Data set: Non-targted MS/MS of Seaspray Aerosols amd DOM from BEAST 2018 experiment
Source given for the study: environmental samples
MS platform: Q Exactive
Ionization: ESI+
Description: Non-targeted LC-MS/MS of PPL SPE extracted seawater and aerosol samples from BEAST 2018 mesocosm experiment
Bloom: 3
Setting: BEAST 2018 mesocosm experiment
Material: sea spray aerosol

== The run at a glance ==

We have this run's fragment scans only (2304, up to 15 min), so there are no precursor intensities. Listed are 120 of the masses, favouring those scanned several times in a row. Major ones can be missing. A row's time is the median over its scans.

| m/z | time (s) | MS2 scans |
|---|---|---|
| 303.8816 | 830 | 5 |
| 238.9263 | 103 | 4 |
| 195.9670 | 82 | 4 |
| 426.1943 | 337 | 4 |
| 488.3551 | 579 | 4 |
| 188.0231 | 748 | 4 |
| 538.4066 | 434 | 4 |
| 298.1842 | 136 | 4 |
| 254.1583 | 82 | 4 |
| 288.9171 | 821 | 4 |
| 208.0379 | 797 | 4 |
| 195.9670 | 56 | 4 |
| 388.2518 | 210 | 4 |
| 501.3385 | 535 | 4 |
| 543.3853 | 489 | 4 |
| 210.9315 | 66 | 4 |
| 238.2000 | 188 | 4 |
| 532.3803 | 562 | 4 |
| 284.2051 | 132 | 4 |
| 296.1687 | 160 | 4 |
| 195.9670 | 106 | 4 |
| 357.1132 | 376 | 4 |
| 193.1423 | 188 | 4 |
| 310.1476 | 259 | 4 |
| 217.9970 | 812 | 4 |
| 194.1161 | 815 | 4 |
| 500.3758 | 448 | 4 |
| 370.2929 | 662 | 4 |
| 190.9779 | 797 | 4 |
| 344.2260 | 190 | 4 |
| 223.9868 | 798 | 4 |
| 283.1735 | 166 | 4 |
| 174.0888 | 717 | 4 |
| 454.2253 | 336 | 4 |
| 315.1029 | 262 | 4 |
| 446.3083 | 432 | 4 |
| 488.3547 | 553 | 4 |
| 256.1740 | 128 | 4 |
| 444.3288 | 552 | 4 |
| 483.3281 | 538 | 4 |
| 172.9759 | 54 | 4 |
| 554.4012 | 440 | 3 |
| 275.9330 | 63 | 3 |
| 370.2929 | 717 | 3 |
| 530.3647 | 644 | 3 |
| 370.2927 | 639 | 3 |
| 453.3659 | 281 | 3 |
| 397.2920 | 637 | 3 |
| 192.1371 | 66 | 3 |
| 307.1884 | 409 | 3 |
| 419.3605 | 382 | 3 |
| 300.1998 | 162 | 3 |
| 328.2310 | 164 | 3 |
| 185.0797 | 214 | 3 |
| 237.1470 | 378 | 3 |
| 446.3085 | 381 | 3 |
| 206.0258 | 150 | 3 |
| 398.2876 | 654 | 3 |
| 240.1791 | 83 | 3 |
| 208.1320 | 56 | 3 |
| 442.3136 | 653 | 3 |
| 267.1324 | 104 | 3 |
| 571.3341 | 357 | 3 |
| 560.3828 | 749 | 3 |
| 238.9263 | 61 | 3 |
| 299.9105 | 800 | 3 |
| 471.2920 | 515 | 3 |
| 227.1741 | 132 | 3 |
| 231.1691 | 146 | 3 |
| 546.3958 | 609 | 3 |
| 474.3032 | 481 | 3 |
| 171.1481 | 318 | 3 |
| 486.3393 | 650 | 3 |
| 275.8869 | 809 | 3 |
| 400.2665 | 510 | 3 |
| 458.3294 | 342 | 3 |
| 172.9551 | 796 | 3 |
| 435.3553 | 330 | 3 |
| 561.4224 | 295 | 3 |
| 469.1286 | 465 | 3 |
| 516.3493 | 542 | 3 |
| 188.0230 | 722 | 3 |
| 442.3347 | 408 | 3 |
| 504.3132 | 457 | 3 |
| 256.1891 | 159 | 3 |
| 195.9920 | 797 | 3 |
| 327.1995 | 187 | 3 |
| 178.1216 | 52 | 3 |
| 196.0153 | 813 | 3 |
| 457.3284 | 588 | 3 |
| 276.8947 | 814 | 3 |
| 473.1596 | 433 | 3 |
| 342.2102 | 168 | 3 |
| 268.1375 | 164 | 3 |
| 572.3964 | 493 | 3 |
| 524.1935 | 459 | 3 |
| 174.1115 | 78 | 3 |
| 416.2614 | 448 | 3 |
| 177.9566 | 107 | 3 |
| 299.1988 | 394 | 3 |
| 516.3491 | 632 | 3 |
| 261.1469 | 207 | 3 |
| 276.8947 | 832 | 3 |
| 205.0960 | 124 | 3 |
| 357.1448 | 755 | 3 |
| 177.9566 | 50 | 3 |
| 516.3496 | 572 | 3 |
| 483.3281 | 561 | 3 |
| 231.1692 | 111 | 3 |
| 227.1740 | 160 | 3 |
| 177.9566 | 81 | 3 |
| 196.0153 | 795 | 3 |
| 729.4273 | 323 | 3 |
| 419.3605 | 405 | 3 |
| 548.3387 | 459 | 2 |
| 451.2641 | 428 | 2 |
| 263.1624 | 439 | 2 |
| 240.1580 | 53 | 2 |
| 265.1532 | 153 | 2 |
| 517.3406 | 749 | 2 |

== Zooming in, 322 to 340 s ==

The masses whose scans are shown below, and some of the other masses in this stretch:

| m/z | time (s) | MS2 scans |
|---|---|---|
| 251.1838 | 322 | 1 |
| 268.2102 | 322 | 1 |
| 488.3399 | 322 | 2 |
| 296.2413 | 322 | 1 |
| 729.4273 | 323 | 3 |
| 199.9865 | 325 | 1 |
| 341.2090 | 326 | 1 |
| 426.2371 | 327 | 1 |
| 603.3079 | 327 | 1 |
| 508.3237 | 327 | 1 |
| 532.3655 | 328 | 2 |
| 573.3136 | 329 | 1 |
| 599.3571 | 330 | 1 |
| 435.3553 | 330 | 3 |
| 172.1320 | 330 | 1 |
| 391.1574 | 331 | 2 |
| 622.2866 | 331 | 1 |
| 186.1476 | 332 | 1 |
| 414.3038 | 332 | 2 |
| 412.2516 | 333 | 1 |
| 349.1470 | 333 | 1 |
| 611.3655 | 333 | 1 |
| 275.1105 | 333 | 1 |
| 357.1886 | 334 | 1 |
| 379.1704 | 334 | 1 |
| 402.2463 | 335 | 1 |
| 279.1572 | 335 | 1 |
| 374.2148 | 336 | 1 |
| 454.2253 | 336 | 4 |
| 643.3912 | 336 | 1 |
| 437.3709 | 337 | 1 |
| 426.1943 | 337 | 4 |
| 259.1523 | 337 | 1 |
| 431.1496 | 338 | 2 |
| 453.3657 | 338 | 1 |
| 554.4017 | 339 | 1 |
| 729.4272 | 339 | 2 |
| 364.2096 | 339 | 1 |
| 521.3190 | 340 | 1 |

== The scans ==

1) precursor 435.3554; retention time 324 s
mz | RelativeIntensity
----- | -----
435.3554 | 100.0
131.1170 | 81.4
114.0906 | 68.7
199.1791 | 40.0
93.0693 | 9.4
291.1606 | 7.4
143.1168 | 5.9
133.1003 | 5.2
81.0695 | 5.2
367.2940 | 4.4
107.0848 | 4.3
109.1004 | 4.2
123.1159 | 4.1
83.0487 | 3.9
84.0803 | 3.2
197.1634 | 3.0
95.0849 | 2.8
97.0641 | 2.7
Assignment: Likely formula C26H46N2O3 ([M+H]+, ion C26H47N2O3+).
Peak formulas, by exact mass:
- 81.0695 C6H9+
- 83.0487 C5H7O+
- 93.0693 C7H9+
- 107.0848 C8H11+
- 109.1004 C8H13+
- 114.0906 C6H12NO+
- 123.1159 C9H15+
- 131.1170 C6H15N2O+
- 133.1003 C10H13+
- 143.1168 C7H15N2O+
- 199.1791 C11H23N2O+
- 367.2940 C21H39N2O3+ loss of C5H8
- 435.3554 precursor

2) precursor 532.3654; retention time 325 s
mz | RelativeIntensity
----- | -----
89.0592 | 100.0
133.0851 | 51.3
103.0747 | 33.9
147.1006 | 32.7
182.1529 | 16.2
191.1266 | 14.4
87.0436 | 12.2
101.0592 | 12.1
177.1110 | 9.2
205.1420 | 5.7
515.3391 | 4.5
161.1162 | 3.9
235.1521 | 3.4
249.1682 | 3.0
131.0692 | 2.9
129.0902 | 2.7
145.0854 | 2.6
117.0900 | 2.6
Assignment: Likely formula C24H50O11 ([M+NH4]+, ion C24H54NO11+).
Ranked candidates for C24H50O11 [M+NH4]+:
- 0.11 COCCOCCOCCOCCOCCOCCOCCOCCOCCOCCOC(C)C
- 0.89 other
Peak formulas, by exact mass:
- 87.0436 C4H7O2+
- 89.0592 C4H9O2+
- 101.0592 C5H9O2+
- 103.0747 C5H11O2+
- 133.0851 C6H13O3+
- 147.1006 C7H15O3+
- 177.1110 C8H17O4+
- 182.1529 C11H20NO+
- 191.1266 C9H19O4+
- 205.1420 C10H21O4+
- 515.3391 C24H51O11+ loss of NH3

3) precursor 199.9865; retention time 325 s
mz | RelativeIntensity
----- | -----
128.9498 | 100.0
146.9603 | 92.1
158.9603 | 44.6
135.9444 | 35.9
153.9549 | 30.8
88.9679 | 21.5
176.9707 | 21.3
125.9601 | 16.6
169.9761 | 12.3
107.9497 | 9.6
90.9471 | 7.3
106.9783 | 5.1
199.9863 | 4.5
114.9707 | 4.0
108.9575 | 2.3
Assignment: Likely inorganic or metal-containing ion.

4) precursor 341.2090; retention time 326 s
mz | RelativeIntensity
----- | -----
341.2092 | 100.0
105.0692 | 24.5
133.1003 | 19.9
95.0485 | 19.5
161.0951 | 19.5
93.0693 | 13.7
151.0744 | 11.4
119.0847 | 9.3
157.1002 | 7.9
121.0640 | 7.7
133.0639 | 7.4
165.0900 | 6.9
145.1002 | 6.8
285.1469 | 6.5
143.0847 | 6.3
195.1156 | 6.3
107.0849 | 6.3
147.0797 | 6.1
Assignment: Ion formula C22H29O3+; adduct and structure open.
Peak formulas, by exact mass:
- 93.0693 C7H9+
- 95.0485 C6H7O+
- 105.0692 C8H9+
- 107.0849 C8H11+
- 119.0847 C9H11+
- 121.0640 C8H9O+
- 133.0639 C9H9O+
- 133.1003 C10H13+
- 143.0847 C11H11+
- 145.1002 C11H13+
- 147.0797 C10H11O+
- 151.0744 C9H11O2+
- 157.1002 C12H13+
- 161.0951 C11H13O+
- 165.0900 C10H13O2+
- 195.1156 C15H15+
- 285.1469 C18H21O3+ loss of C4H8
- 341.2092 precursor

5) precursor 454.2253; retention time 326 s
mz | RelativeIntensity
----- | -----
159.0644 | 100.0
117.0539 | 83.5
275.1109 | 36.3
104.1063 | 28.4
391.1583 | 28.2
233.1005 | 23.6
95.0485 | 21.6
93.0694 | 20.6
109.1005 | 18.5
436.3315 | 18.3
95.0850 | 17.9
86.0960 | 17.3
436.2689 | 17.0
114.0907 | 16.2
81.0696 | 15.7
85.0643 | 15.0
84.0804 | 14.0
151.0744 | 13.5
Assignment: Best ion formula, uncertain: C19H36NO11+.
Peak formulas, by exact mass:
- 81.0696 C6H9+
- 85.0643 C5H9O+
- 93.0694 C7H9+
- 95.0485 C6H7O+
- 95.0850 C7H11+
- 109.1005 C8H13+
- 117.0539 C5H9O3+
- 151.0744 C9H11O2+
- 159.0644 C7H11O4+
- 233.1005 C10H17O6+
- 275.1109 C12H19O7+
- 391.1583 C17H27O10+

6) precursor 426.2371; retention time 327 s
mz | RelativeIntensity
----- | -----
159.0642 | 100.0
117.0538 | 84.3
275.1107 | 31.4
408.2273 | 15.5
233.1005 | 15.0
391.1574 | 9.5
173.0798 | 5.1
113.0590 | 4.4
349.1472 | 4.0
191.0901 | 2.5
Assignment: Best ion formula, uncertain: C24H32N3O4+. A better scan would help confirm this.
Peak formulas, by exact mass:
- 113.0590 C6H9O2+
- 117.0538 C5H9O3+
- 159.0642 C7H11O4+
- 173.0798 C8H13O4+

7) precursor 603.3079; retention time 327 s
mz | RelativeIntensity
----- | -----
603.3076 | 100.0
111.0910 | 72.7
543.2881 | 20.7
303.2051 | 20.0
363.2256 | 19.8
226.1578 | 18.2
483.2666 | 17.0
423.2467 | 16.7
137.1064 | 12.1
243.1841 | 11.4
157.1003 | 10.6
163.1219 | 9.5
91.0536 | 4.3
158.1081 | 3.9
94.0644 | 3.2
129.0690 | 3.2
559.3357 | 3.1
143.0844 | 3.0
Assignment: Best ion formula, uncertain: C28H47N2O12+.
Peak formulas, by exact mass:
- 91.0536 C7H7+
- 94.0644 C6H8N+
- 111.0910 C6H11N2+
- 129.0690 C10H9+
- 137.1064 C8H13N2+
- 143.0844 C11H11+
- 157.1003 C12H13+
- 163.1219 C10H15N2+
- 226.1578 C16H20N+
- 243.1841 C16H23N2+
- 303.2051 C18H27N2O2+
- 363.2256 C20H31N2O4+
- 423.2467 C22H35N2O6+
- 483.2666 C24H39N2O8+
- 543.2881 C26H43N2O10+ loss of C2H4O2
- 603.3076 precursor

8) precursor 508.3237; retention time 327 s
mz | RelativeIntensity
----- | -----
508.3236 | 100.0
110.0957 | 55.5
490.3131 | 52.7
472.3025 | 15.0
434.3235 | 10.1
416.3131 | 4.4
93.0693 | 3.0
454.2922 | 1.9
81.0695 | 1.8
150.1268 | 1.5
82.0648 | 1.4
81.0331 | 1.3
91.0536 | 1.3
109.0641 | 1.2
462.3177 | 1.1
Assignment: Ion formula C28H46NO7+; adduct and structure open.
Peak formulas, by exact mass:
- 93.0693 C7H9+
- 110.0957 C7H12N+
- 416.3131 C26H42NO3+ loss of C2H4O4
- 434.3235 C26H44NO4+ loss of C2H2O3
- 472.3025 C28H42NO5+ loss of 2 H2O
- 490.3131 C28H44NO6+ loss of H2O
- 508.3236 precursor

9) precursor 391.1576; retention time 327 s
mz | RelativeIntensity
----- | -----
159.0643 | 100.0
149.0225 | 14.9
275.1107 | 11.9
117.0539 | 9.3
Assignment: Level 4: C17H27O10+.
Peak formulas, by exact mass:
- 117.0539 C5H9O3+
- 149.0225 C8H5O3+
- 159.0643 C7H11O4+
- 275.1107 C12H19O7+

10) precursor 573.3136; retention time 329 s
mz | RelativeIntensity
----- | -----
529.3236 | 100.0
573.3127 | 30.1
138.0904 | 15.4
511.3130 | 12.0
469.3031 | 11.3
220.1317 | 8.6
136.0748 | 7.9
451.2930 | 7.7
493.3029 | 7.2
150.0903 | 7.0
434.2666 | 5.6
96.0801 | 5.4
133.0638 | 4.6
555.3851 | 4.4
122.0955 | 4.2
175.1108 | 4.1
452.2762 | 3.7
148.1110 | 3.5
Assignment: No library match. Candidate ion formulas, none certain: C31H45N2O8+ 0.48. Neutral losses: CO2 to 529.3236. By mass alone: 150.0903 C9H12NO+, 138.0904 C8H12NO+, 136.0748 C8H10NO+, 96.0801 C6H10N+.

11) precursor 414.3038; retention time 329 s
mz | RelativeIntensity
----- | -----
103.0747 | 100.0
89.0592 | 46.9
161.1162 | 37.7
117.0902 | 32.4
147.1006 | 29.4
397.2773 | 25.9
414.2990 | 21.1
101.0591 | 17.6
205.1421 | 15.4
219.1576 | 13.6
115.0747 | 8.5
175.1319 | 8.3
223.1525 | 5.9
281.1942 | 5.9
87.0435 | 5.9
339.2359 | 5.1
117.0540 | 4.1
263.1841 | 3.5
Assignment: Likely formula C19H40O8 ([M+NH4]+, ion C19H44NO8+).
Peak formulas, by exact mass:
- 87.0435 C4H7O2+
- 89.0592 C4H9O2+
- 101.0591 C5H9O2+
- 103.0747 C5H11O2+
- 115.0747 C6H11O2+
- 117.0540 C5H9O3+
- 117.0902 C6H13O2+
- 147.1006 C7H15O3+
- 161.1162 C8H17O3+
- 175.1319 C9H19O3+
- 205.1421 C10H21O4+
- 219.1576 C11H23O4+
- 223.1525 C10H23O5+
- 281.1942 C13H29O6+
- 339.2359 C16H35O7+ loss of C3H9NO
- 397.2773 C19H41O8+ loss of NH3
- 414.2990 precursor

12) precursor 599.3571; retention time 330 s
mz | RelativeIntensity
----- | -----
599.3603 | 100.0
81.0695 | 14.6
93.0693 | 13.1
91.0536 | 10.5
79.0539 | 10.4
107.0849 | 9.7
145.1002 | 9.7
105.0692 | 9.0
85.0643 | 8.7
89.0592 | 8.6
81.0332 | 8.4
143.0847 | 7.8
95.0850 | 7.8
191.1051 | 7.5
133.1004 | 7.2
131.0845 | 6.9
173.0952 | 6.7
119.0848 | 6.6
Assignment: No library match. Candidate ion formulas, none certain: C32H55O8S+ 0.11. By mass alone: 145.1002 C11H13+, 143.0847 C11H11+, 133.1004 C10H13+, 131.0845 C10H11+, 119.0848 C9H11+, 107.0849 C8H11+, 105.0692 C8H9+, 95.0850 C7H11+, 93.0693 C7H9+, 91.0536 C7H7+, 89.0592 C4H9O2+, 85.0643 C5H9O+, 81.0695 C6H9+, 81.0332 C5H5O+, 79.0539 C6H7+. Commonly read as 91.0536 (benzyl or tropylium), 89.0592 (polyethylene glycol unit), though other structures fit.

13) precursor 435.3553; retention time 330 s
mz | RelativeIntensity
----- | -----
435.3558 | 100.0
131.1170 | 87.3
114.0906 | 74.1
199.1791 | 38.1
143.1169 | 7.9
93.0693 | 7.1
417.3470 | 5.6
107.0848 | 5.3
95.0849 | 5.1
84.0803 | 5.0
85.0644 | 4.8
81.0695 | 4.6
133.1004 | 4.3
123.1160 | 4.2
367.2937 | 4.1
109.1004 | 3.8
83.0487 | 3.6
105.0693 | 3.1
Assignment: Likely formula C26H46N2O3 ([M+H]+, ion C26H47N2O3+).
Peak formulas, by exact mass:
- 81.0695 C6H9+
- 83.0487 C5H7O+
- 84.0803 C5H10N+
- 85.0644 C5H9O+
- 93.0693 C7H9+
- 95.0849 C7H11+
- 107.0848 C8H11+
- 109.1004 C8H13+
- 114.0906 C6H12NO+
- 123.1160 C9H15+
- 131.1170 C6H15N2O+
- 133.1004 C10H13+
- 143.1169 C7H15N2O+
- 199.1791 C11H23N2O+
- 367.2937 C21H39N2O3+ loss of C5H8
- 435.3558 precursor

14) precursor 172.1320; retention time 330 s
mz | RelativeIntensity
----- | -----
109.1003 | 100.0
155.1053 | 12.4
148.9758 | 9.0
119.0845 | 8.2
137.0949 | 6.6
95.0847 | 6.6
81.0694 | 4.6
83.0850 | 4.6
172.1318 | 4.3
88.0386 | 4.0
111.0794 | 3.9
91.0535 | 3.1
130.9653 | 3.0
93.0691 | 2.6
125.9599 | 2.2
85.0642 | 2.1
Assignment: Likely formula C9H14O2 ([M+NH4]+, ion C9H18NO2+).
Peak formulas, by exact mass:
- 81.0694 C6H9+ loss of C3H9NO2
- 83.0850 C6H11+ loss of C3H7NO2
- 95.0847 C7H11+ loss of C2H7NO2
- 109.1003 C8H13+ loss of CH5NO2
- 119.0845 C9H11+ loss of 2 H2O + NH3
- 137.0949 C9H13O+ loss of H2O + NH3
- 155.1053 C9H15O2+ loss of NH3
- 172.1318 precursor

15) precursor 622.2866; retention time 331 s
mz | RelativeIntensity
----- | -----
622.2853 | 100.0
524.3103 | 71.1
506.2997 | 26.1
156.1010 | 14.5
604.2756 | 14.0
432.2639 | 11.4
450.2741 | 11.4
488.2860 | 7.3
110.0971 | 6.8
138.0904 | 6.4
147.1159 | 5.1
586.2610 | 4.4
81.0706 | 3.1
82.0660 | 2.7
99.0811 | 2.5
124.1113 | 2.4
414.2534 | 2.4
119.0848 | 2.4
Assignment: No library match. No confident formula. Neutral losses: H2O to 604.2756, H3PO4 to 524.3103. By mass alone: 156.1010 C8H14NO2+, 147.1159 C11H15+, 138.0904 C8H12NO+.

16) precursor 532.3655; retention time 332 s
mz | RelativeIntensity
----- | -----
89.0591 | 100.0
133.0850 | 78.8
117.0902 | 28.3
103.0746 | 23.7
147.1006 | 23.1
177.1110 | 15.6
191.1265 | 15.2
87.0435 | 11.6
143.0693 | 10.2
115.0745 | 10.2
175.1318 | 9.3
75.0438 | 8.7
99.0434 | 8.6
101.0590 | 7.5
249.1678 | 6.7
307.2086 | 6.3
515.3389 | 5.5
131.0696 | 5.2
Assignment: Likely formula C24H50O11 ([M+NH4]+, ion C24H54NO11+). Likely class: Organooxygen compounds.
Ranked candidates for C24H50O11 [M+NH4]+:
- 0.11 COCCOCCOCCOCCOCCOCCOCCOCCOCCOCCOC(C)C
- 0.89 other
Peak formulas, by exact mass:
- 75.0438 C3H7O2+
- 87.0435 C4H7O2+
- 89.0591 C4H9O2+
- 99.0434 C5H7O2+
- 101.0590 C5H9O2+
- 103.0746 C5H11O2+
- 115.0745 C6H11O2+
- 117.0902 C6H13O2+
- 131.0696 C6H11O3+
- 133.0850 C6H13O3+
- 143.0693 C7H11O3+
- 147.1006 C7H15O3+
- 175.1318 C9H19O3+
- 177.1110 C8H17O4+
- 191.1265 C9H19O4+
- 249.1678 C12H25O5+
- 515.3389 C24H51O11+ loss of NH3

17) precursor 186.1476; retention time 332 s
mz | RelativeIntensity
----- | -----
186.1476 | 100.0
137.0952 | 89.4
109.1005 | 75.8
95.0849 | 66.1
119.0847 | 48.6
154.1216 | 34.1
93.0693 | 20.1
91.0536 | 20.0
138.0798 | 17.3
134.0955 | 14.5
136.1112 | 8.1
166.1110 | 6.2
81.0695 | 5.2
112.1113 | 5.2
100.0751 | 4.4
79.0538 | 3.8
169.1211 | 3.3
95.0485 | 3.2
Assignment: Ion formula C10H20NO2+; adduct and structure open.
Peak formulas, by exact mass:
- 79.0538 C6H7+
- 81.0695 C6H9+
- 91.0536 C7H7+
- 93.0693 C7H9+
- 95.0849 C7H11+ loss of C3H9NO2
- 100.0751 C5H10NO+ loss of C5H10O
- 109.1005 C8H13+ loss of C2H7NO2
- 112.1113 C7H14N+ loss of C3H6O2
- 119.0847 C9H11+
- 134.0955 C9H12N+
- 136.1112 C9H14N+
- 137.0952 C9H13O+
- 154.1216 C9H16NO+ loss of CH4O
- 186.1476 precursor

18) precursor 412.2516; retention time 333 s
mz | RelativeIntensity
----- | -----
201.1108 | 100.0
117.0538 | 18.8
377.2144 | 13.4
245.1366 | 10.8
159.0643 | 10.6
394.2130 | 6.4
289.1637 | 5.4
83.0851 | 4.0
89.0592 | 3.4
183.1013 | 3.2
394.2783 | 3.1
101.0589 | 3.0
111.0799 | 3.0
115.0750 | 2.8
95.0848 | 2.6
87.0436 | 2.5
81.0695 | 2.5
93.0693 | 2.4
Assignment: Likely formula C18H34O9 ([M+NH4]+, ion C18H38NO9+).
Ranked candidates for C18H34O9 [M+NH4]+:
- 0.20 O=C(O)CCCCCCC(=O)OCCOCCOCCOCCOCCO (in silico)
- 0.80 other
Peak formulas, by exact mass:
- 83.0851 C6H11+
- 117.0538 C5H9O3+
- 159.0643 C7H11O4+
- 201.1108 C10H17O4+
- 377.2144 C18H33O8+ loss of H2O + NH3

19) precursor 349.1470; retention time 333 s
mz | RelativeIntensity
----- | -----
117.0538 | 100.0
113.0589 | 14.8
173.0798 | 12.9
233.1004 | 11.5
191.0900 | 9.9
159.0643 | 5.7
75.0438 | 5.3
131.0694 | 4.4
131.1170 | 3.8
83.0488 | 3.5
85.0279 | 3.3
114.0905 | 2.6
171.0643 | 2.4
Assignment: Best ion formula, uncertain: C15H25O9+.
Peak formulas, by exact mass:
- 75.0438 C3H7O2+
- 113.0589 C6H9O2+
- 117.0538 C5H9O3+
- 131.0694 C6H11O3+
- 159.0643 C7H11O4+
- 173.0798 C8H13O4+
- 191.0900 C8H15O5+
- 233.1004 C10H17O6+

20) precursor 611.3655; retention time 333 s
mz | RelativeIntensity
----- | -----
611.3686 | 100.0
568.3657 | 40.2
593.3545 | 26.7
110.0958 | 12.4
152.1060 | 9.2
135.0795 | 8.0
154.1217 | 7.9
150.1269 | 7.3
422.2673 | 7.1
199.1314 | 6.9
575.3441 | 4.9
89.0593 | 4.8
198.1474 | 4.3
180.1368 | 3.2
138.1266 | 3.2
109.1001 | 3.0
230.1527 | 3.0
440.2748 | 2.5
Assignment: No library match. No confident formula. Neutral losses: H2O to 593.3545, 2 H2O to 575.3441. By mass alone: 154.1217 C9H16NO+, 152.1060 C9H14NO+, 150.1269 C10H16N+, 138.1266 C9H16N+, 135.0795 C9H11O+, 110.0958 C7H12N+, 109.1001 C8H13+, 89.0593 C4H9O2+.

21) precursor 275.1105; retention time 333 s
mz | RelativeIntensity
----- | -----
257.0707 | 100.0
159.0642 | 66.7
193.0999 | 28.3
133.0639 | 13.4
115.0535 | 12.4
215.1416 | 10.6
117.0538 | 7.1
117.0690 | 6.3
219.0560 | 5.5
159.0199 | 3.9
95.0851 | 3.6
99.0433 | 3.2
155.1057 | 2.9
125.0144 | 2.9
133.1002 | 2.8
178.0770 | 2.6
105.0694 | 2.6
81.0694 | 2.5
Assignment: Best ion formula, uncertain: C12H19O7+. The call may need more than this one scan. Some main peaks are unassigned, so the spectrum may be mixed.

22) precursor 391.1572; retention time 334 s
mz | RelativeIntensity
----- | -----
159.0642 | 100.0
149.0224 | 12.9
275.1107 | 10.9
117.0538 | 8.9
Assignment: Level 4: C17H27O10+.
Peak formulas, by exact mass:
- 117.0538 C5H9O3+
- 149.0224 C8H5O3+
- 159.0642 C7H11O4+
- 275.1107 C12H19O7+

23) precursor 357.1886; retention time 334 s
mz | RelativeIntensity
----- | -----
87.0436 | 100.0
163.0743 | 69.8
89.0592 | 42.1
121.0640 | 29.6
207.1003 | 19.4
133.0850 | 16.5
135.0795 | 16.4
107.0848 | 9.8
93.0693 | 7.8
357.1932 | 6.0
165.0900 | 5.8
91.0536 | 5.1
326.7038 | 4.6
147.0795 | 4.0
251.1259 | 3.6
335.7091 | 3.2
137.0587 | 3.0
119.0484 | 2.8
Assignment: Ion formula C18H29O7+; adduct and structure open. Another ion of the same compound would help confirm this.
Peak formulas, by exact mass:
- 87.0436 C4H7O2+
- 89.0592 C4H9O2+
- 91.0536 C7H7+
- 93.0693 C7H9+
- 107.0848 C8H11+
- 121.0640 C8H9O+
- 133.0850 C6H13O3+
- 135.0795 C9H11O+
- 163.0743 C10H11O2+
- 165.0900 C10H13O2+
- 207.1003 C12H15O3+

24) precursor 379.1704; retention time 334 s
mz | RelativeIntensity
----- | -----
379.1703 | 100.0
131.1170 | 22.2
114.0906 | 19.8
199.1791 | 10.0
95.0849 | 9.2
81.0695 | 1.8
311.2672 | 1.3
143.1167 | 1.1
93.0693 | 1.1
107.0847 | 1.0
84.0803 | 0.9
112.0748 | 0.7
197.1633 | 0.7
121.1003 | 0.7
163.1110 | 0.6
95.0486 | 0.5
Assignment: Ion formula C18H28NaO7+; adduct and structure open. Another ion of the same compound would help confirm this.

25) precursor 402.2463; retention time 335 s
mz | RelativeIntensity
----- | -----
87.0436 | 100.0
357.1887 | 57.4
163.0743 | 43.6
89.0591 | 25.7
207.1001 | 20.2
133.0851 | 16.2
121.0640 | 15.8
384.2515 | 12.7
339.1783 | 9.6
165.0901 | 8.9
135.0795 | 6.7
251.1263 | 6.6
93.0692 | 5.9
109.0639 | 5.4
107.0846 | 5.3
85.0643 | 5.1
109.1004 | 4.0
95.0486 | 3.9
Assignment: Best ion formula, uncertain: C20H36NO7+.
Peak formulas, by exact mass:
- 85.0643 C5H9O+
- 87.0436 C4H7O2+
- 89.0591 C4H9O2+
- 93.0692 C7H9+
- 107.0846 C8H11+
- 109.0639 C7H9O+
- 109.1004 C8H13+
- 121.0640 C8H9O+
- 133.0851 C6H13O3+
- 135.0795 C9H11O+
- 163.0743 C10H11O2+
- 165.0901 C10H13O2+
- 207.1001 C12H15O3+
- 339.1783 C18H27O6+
- 357.1887 C18H29O7+ loss of C2H7N

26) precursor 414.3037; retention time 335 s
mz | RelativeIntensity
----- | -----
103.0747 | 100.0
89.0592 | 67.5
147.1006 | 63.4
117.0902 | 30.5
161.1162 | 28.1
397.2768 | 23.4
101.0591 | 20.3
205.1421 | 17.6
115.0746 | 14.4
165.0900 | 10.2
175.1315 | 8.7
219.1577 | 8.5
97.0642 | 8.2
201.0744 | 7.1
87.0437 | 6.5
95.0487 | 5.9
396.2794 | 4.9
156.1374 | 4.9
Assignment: Likely formula C19H40O8 ([M+NH4]+, ion C19H44NO8+). Likely class: Organooxygen compounds.
Peak formulas, by exact mass:
- 87.0437 C4H7O2+
- 89.0592 C4H9O2+
- 95.0487 C6H7O+
- 97.0642 C6H9O+
- 101.0591 C5H9O2+
- 103.0747 C5H11O2+
- 115.0746 C6H11O2+
- 117.0902 C6H13O2+
- 147.1006 C7H15O3+
- 156.1374 C9H18NO+
- 161.1162 C8H17O3+
- 165.0900 C10H13O2+
- 175.1315 C9H19O3+
- 201.0744 C9H13O5+
- 205.1421 C10H21O4+
- 219.1577 C11H23O4+
- 397.2768 C19H41O8+ loss of NH3

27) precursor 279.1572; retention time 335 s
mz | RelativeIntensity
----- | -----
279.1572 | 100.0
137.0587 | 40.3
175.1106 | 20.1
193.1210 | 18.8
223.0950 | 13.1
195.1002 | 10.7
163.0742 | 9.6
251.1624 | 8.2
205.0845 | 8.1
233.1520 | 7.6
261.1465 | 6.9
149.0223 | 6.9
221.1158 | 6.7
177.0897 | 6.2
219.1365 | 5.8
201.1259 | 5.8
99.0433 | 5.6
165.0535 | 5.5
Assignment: Ion formula C16H23O4+; adduct and structure open.
Peak formulas, by exact mass:
- 99.0433 C5H7O2+
- 137.0587 C8H9O2+
- 149.0223 C8H5O3+
- 163.0742 C10H11O2+
- 165.0535 C9H9O3+
- 175.1106 C12H15O+
- 177.0897 C11H13O2+
- 193.1210 C12H17O2+ loss of C4H6O2
- 195.1002 C11H15O3+ loss of C5H8O
- 201.1259 C14H17O+ loss of C2H6O3
- 205.0845 C12H13O3+ loss of C4H10O
- 219.1365 C14H19O2+ loss of C2H4O2
- 221.1158 C13H17O3+ loss of C3H6O
- 223.0950 C12H15O4+ loss of C4H8
- 233.1520 C15H21O2+ loss of CH2O2
- 251.1624 C15H23O3+ loss of CO
- 261.1465 C16H21O3+ loss of H2O
- 279.1572 precursor

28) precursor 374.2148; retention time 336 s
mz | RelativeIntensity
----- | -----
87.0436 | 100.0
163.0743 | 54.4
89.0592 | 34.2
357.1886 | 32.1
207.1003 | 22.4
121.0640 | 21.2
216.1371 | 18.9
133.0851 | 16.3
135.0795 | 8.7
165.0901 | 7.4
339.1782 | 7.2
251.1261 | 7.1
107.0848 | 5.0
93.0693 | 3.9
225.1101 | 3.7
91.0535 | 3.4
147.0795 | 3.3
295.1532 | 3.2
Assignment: Likely formula C18H28O7 ([M+NH4]+, ion C18H32NO7+).
Ranked candidates for C18H28O7 [M+NH4]+:
- 0.09 CC(=O)c1ccc(OCCOCCOCCOCCOCCO)cc1 (in silico)
- 0.04 c1ccc2c(c1)OCCOCCOCCOCCOCCOCCO2
- 0.87 other
Peak formulas, by exact mass:
- 87.0436 C4H7O2+
- 89.0592 C4H9O2+
- 107.0848 C8H11+
- 121.0640 C8H9O+
- 133.0851 C6H13O3+
- 135.0795 C9H11O+
- 163.0743 C10H11O2+
- 165.0901 C10H13O2+
- 339.1782 C18H27O6+ loss of H2O + NH3
- 357.1886 C18H29O7+ loss of NH3

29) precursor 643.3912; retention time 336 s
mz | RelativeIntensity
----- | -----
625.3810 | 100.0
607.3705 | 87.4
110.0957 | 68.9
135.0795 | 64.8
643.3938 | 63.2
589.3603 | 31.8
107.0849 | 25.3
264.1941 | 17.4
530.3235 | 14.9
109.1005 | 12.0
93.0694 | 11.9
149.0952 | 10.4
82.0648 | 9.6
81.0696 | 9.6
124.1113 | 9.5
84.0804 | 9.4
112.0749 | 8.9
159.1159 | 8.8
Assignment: Likely formula C36H54N2O8 ([M+H]+, ion C36H55N2O8+).
Peak formulas, by exact mass:
- 81.0696 C6H9+
- 82.0648 C5H8N+
- 84.0804 C5H10N+
- 93.0694 C7H9+
- 107.0849 C8H11+
- 109.1005 C8H13+
- 110.0957 C7H12N+
- 112.0749 C6H10NO+
- 124.1113 C8H14N+
- 135.0795 C9H11O+
- 149.0952 C10H13O+
- 159.1159 C12H15+
- 264.1941 C16H26NO2+
- 530.3235 C34H44NO4+
- 589.3603 C36H49N2O5+ loss of 3 H2O
- 607.3705 C36H51N2O6+ loss of 2 H2O
- 625.3810 C36H53N2O7+ loss of H2O
- 643.3938 precursor

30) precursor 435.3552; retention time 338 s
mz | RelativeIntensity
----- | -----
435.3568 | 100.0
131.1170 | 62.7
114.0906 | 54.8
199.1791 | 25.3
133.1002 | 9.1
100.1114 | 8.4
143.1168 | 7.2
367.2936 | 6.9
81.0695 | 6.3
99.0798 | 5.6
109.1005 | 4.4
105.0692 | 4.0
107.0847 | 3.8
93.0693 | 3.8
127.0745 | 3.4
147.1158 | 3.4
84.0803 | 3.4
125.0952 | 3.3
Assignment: Likely formula C26H46N2O3 ([M+H]+, ion C26H47N2O3+).
Peak formulas, by exact mass:
- 81.0695 C6H9+
- 84.0803 C5H10N+
- 93.0693 C7H9+
- 99.0798 C6H11O+
- 100.1114 C6H14N+
- 105.0692 C8H9+
- 107.0847 C8H11+
- 109.1005 C8H13+
- 114.0906 C6H12NO+
- 125.0952 C8H13O+
- 127.0745 C7H11O2+
- 131.1170 C6H15N2O+
- 133.1002 C10H13+
- 143.1168 C7H15N2O+
- 147.1158 C11H15+
- 199.1791 C11H23N2O+
- 367.2936 C21H39N2O3+ loss of C5H8
- 435.3568 precursor

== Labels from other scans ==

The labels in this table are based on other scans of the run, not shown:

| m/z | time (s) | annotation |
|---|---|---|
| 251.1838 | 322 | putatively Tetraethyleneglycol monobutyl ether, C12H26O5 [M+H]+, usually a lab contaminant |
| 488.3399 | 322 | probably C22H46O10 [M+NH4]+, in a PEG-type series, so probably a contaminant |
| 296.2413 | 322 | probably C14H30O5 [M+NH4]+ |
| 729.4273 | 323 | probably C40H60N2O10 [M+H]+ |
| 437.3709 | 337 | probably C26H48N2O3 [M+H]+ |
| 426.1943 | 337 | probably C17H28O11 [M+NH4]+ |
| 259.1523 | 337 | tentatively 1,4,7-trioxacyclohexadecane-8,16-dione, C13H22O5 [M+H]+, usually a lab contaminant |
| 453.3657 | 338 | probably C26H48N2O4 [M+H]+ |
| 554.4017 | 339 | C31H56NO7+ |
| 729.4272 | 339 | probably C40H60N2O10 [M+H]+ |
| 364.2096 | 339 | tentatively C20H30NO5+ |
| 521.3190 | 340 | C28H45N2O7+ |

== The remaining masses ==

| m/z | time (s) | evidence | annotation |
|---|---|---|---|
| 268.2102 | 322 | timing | probably [M+NH4]+ of the molecule that gives 251.1838 (putatively Tetraethyleneglycol monobutyl ether), usually a lab contaminant |
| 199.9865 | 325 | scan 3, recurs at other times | probably an inorganic or metal-containing ion (perhaps background, or a peak's tail) |
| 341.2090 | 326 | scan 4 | C22H29O3+ |
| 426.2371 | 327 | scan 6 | tentatively C24H32N3O4+ |
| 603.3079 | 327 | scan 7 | tentatively C28H47N2O12+ |
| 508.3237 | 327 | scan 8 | C28H46NO7+ |
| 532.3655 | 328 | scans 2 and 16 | probably C24H50O11 [M+NH4]+, in a PEG-type series, so probably a contaminant |
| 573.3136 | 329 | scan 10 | no label |
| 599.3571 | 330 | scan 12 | no label |
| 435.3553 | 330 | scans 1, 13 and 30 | probably C26H46N2O3 [M+H]+ |
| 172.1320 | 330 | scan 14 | probably C9H14O2 [M+NH4]+ |
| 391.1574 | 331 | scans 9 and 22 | C17H27O10+ |
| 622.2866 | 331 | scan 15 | no label |
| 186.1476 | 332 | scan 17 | C10H20NO2+ |
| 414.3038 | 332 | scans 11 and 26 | probably C19H40O8 [M+NH4]+, in a PEG-type series, so probably a contaminant |
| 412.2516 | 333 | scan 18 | probably C18H34O9 [M+NH4]+ |
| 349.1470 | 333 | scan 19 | tentatively C15H25O9+ |
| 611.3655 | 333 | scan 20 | no label |
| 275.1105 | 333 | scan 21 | tentatively C12H19O7+ (the spectrum may be mixed) |
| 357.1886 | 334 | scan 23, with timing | probably [M+H]+ of the molecule that gives 374.2148 (C18H28O7) |
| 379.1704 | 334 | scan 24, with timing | probably [M+Na]+ of the molecule that gives 374.2148 (C18H28O7) |
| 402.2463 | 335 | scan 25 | tentatively C20H36NO7+ |
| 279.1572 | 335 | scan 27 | C16H23O4+ |
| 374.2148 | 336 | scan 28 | probably C18H28O7 [M+NH4]+ |
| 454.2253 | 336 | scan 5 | tentatively C19H36NO11+ |
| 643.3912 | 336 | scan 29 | probably C36H54N2O8 [M+H]+ |
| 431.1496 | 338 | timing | probably [M+Na]+ of the molecule that gives 426.1943 (C17H28O11) |

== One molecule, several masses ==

- At 322 s, 2 masses probably come from one molecule, putatively Tetraethyleneglycol monobutyl ether (C12H26O5), usually a lab contaminant: 251.1838 [M+H]+ and 268.2102 [M+NH4]+.
- At 336 s, 3 masses probably come from one molecule, C18H28O7: 374.2148 [M+NH4]+, 357.1886 [M+H]+ and 379.1704 [M+Na]+.
- At 337 s, 2 masses probably come from one molecule, C17H28O11: 426.1943 [M+NH4]+ and 431.1496 [M+Na]+.